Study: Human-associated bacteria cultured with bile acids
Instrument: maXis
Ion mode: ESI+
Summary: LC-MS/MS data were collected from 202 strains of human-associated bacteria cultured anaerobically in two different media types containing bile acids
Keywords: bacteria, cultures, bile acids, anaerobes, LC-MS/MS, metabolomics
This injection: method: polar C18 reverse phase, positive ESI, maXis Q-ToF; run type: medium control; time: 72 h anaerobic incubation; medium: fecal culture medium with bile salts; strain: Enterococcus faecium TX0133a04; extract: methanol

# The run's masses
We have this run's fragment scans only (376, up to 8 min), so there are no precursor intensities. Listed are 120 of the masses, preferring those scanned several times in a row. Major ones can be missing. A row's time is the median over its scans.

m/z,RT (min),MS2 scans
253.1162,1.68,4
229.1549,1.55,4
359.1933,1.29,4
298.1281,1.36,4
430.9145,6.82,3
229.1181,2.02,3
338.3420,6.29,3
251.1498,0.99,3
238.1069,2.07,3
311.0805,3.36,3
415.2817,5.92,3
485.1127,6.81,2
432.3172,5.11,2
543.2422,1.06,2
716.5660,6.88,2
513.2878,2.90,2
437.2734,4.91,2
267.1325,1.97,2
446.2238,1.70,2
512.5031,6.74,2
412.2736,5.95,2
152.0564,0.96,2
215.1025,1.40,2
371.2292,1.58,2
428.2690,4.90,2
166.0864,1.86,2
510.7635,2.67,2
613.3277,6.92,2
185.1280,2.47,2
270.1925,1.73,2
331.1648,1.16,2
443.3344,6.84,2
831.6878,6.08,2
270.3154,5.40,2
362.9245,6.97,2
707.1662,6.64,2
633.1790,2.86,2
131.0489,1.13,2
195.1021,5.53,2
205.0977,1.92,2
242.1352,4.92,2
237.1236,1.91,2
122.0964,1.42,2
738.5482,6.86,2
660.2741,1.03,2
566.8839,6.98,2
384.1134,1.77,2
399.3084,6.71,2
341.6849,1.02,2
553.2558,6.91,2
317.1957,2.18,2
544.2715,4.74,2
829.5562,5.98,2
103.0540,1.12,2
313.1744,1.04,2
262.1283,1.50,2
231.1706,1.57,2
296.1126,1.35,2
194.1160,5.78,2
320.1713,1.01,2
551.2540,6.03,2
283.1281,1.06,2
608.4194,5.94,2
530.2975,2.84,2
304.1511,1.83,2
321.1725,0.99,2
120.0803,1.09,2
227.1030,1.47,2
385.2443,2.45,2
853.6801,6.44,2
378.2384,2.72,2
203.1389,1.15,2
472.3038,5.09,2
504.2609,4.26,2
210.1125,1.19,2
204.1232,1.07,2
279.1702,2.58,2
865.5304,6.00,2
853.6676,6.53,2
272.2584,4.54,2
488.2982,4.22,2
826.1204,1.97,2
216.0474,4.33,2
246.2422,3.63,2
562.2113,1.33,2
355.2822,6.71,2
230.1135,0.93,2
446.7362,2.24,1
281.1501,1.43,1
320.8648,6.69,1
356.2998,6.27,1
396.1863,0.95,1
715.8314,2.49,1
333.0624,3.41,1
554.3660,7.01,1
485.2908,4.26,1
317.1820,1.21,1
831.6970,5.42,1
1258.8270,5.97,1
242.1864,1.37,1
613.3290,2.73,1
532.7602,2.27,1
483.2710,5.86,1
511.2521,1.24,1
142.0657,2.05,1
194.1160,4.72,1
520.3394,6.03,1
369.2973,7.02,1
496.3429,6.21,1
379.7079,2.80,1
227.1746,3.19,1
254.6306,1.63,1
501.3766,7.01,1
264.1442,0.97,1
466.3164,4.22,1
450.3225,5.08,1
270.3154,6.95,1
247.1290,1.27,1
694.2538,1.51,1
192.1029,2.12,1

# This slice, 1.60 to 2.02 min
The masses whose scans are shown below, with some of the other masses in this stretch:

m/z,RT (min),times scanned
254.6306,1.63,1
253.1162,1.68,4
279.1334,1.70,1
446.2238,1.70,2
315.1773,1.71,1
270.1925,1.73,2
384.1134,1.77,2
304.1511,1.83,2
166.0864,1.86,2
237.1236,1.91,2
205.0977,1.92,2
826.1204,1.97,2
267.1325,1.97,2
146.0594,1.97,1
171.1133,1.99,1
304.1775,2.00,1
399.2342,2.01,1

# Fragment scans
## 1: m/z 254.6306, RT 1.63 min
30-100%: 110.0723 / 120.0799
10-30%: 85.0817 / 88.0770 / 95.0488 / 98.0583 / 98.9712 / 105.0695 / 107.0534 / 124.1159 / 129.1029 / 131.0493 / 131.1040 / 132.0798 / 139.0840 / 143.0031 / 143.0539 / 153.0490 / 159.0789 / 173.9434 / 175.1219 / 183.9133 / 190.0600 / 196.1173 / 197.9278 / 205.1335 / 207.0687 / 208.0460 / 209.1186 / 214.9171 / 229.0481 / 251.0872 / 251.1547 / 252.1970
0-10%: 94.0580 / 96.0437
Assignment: Unassigned.

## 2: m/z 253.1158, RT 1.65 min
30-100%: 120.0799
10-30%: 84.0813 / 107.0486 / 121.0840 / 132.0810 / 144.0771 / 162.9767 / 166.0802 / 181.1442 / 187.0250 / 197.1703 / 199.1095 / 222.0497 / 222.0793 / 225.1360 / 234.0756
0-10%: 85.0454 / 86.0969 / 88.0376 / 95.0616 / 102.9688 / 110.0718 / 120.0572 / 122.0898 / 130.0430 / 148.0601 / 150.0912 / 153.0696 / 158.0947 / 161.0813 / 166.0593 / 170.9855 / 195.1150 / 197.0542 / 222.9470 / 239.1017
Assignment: Best ion formula, uncertain: C10H18N2NaO4+.
Assigned peaks: 197.0542 = C6H10N2NaO4+ loss of C4H8; 161.0813 = C7H13O4+ loss of C3H5N2Na; 158.0947 = C9H13NNa+ loss of CH5NO4; 150.0912 = C9H12NO+; 148.0601 = C5H10NO4+; 132.0810 = C9H10N+; 120.0799 = C8H10N+; 107.0486 = C7H7O+; 86.0969 = C5H12N+; 84.0813 = C5H10N+
Possible structures for C10H18N2O4 [M+Na]+ (probability): N,N'-Diacetyl-lysine, CC(=O)NCCCCC(NC(C)=O)C(=O)O (32%); 2-[[(2S)-2-acetamido-4-methylpentanoyl]amino]acetic acid, CC(=O)NC(CC(C)C)C(=O)NCC(=O)O (5%); other (63%)

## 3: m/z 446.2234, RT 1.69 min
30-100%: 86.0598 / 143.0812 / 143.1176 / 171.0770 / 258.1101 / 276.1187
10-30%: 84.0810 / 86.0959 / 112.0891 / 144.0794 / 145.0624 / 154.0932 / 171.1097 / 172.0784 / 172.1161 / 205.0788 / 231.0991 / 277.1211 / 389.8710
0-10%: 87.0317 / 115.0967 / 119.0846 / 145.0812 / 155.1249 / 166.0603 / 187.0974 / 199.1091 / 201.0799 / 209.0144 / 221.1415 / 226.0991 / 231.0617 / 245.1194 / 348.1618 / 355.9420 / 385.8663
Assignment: C18H32N5O8+; most likely C18H31N5O8 as [M+H]+. No structure assigned. This scan alone may not settle the call.
Assigned peaks: 276.1187 = C10H18N3O6+; 258.1101 = C12H18O6+•; 231.0991 = C12H13N3O2+•; 231.0617 = C8H11N2O6+; 171.0770 = C7H11N2O3+; 166.0603 = C7H8N3O2+; 143.1176 = C7H15N2O+; 143.0812 = C6H11N2O2+; 119.0846 = C9H11+; 86.0959 = C5H12N+; 86.0598 = C4H8NO+; 84.0810 = C5H10N+

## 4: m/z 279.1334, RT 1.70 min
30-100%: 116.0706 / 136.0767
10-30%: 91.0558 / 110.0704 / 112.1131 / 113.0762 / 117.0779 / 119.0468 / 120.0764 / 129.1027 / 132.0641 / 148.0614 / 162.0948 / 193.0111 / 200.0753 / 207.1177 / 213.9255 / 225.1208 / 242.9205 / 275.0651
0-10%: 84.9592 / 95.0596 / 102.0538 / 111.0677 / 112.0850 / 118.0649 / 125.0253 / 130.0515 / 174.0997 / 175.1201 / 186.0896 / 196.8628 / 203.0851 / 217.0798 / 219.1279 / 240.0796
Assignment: Best ion formula, uncertain: C14H19N2O4+.

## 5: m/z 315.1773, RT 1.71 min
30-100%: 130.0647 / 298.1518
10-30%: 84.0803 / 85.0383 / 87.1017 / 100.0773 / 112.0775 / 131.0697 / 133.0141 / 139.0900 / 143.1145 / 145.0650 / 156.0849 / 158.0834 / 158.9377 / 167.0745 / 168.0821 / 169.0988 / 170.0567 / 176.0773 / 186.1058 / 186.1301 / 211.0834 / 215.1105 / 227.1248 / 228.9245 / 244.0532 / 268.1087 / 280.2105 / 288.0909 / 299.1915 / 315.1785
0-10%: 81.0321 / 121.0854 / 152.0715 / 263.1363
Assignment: Neutral losses: NH3 to 298.1518. Fragments with one fitting formula: 130.0647 C9H8N+, 121.0854 C5H13O3+, 84.0803 C5H10N+.

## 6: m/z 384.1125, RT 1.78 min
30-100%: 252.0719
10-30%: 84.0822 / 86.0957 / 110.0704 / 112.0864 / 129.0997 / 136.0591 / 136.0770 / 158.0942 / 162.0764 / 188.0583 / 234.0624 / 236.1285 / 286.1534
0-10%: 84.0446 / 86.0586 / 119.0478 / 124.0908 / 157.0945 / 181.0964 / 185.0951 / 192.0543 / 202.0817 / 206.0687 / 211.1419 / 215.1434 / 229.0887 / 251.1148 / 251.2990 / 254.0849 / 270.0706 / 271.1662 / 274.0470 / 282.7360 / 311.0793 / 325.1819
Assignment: Tentatively S-N6-succinyladenosine, O=C(O)CC(Nc1ncnc2c1ncn2C1OC(CO)C(O)C1O)C(=O)O (C14H17N5O8, [M+H]+). This scan alone may not settle the call.
Assigned peaks: 274.0470 = C12H8N3O5+; 270.0706 = C10H12N3O6+; 251.1148 = C11H15N4O3+; 234.0624 = C9H8N5O3+; 202.0817 = C7H12N3O4+; 188.0583 = C10H8N2O2+•; 181.0964 = C9H13N2O2+; 112.0864 = C5H10N3+; 110.0704 = C5H8N3+; 86.0957 = C5H12N+; 84.0446 = C4H6NO+
Possible structures for C14H17N5O8 [M+H]+ (probability): S-N6-succinyladenosine, O=C(O)CC(Nc1ncnc2c1ncn2C1OC(CO)C(O)C1O)C(=O)O (69%); other (31%)

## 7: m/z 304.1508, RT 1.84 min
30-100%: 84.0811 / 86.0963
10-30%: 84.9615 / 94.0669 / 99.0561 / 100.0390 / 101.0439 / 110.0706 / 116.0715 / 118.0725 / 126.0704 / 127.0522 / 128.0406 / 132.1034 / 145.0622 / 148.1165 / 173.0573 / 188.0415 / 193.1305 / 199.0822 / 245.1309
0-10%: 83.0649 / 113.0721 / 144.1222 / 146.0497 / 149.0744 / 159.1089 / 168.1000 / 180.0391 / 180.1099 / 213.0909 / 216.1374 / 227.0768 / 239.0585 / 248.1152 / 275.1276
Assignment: The ion is C12H22N3O6+. This scan alone may not settle the call.
Assigned peaks: 173.0573 = C9H7N3O+•; 116.0715 = C5H10NO2+; 110.0706 = C5H8N3+; 100.0390 = C4H6NO2+; 99.0561 = C4H7N2O+; 86.0963 = C5H12N+; 84.0811 = C5H10N+
Possible structures for C12H21N3O6 [M+H]+ (probability): Asp-Gly-Leu, CC(C)CC(NC(=O)CNC(=O)C(N)CC(=O)O)C(=O)O (13%); Asp-Gly-Ile, CCC(C)C(NC(=O)CNC(=O)C(N)CC(=O)O)C(=O)O (8%); Gly-Asp-Leu, CC(C)CC(NC(=O)C(CC(=O)O)NC(=O)CN)C(=O)O (8%); Leu-Gly-Asp, CC(C)CC(N)C(=O)NCC(=O)NC(CC(=O)O)C(=O)O (4%); other (67%)

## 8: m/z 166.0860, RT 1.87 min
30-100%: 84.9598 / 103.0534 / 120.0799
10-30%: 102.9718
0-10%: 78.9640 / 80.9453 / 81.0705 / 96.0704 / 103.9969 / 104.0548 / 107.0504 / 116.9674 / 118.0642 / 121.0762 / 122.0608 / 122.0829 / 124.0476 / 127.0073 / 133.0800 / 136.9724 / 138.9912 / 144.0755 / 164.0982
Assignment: The ion is C9H12NO2+. This scan alone may not settle the call.
Assigned peaks: 122.0608 = C7H8NO+ loss of C2H4O; 120.0799 = C8H10N+ loss of CH2O2; 118.0642 = C8H8N+ loss of CH4O2; 103.0534 = C8H7+ loss of CH5NO2; 81.0705 = C6H9+ loss of C3H3NO2

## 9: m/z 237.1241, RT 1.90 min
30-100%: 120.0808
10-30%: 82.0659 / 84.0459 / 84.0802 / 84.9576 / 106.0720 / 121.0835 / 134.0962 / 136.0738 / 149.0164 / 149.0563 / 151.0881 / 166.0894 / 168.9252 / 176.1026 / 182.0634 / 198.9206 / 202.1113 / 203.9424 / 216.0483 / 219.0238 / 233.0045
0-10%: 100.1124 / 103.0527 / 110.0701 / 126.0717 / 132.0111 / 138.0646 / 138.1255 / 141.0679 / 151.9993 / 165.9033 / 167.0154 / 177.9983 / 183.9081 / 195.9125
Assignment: Best ion formula, uncertain: C12H17N2O3+. Much of the strong signal is not assigned to this ion.

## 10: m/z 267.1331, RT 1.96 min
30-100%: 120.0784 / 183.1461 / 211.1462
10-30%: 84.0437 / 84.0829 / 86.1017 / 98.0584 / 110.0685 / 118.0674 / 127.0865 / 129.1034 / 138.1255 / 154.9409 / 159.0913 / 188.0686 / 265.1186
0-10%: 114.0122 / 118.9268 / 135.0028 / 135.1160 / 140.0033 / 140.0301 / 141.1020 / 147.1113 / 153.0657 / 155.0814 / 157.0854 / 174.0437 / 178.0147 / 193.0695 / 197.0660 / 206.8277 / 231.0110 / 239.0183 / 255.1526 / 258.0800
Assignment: Best ion formula, uncertain: C13H19N2O4+. This scan alone may not settle the call. Much of the strong signal is not assigned to this ion.

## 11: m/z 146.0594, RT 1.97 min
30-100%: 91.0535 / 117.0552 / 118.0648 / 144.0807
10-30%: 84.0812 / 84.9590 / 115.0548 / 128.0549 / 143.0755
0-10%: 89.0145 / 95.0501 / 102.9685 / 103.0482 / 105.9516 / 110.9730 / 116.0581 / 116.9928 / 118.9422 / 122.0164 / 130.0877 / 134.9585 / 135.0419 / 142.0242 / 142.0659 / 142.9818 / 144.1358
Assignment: The ion is C9H8NO+. This scan alone may not settle the call.
Assigned peaks: 118.0648 = C8H8N+ loss of CO; 91.0535 = C7H7+ loss of C2HNO

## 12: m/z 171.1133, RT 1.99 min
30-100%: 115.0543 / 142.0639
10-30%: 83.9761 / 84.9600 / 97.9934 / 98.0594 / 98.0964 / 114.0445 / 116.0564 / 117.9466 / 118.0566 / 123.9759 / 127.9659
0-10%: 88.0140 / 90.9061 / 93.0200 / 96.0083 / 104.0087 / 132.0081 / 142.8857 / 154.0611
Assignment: Best ion formula, uncertain: C8H15N2O2+. Much of the strong signal is not assigned to this ion.

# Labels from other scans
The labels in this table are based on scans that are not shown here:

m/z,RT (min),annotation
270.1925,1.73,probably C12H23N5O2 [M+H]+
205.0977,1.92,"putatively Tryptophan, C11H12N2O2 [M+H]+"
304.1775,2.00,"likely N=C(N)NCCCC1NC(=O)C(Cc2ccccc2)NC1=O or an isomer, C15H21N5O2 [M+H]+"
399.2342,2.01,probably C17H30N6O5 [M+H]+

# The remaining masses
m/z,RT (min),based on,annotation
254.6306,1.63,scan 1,unassigned
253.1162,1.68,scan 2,tentatively C10H18N2NaO4+
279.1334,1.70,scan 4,tentatively C14H19N2O4+
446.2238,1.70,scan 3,probably C18H31N5O8 [M+H]+
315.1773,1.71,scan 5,unassigned
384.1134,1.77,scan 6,"tentatively S-N6-succinyladenosine, C14H17N5O8 [M+H]+"
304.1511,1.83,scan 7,probably C12H22N3O6+
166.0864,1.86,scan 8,probably C9H12NO2+
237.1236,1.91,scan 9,tentatively C12H17N2O3+ (the spectrum may be mixed)
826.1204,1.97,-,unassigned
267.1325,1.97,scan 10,tentatively C13H19N2O4+ (the spectrum may be mixed)
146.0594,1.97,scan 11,probably C9H8NO+
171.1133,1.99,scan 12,tentatively C8H15N2O2+ (the spectrum may be mixed)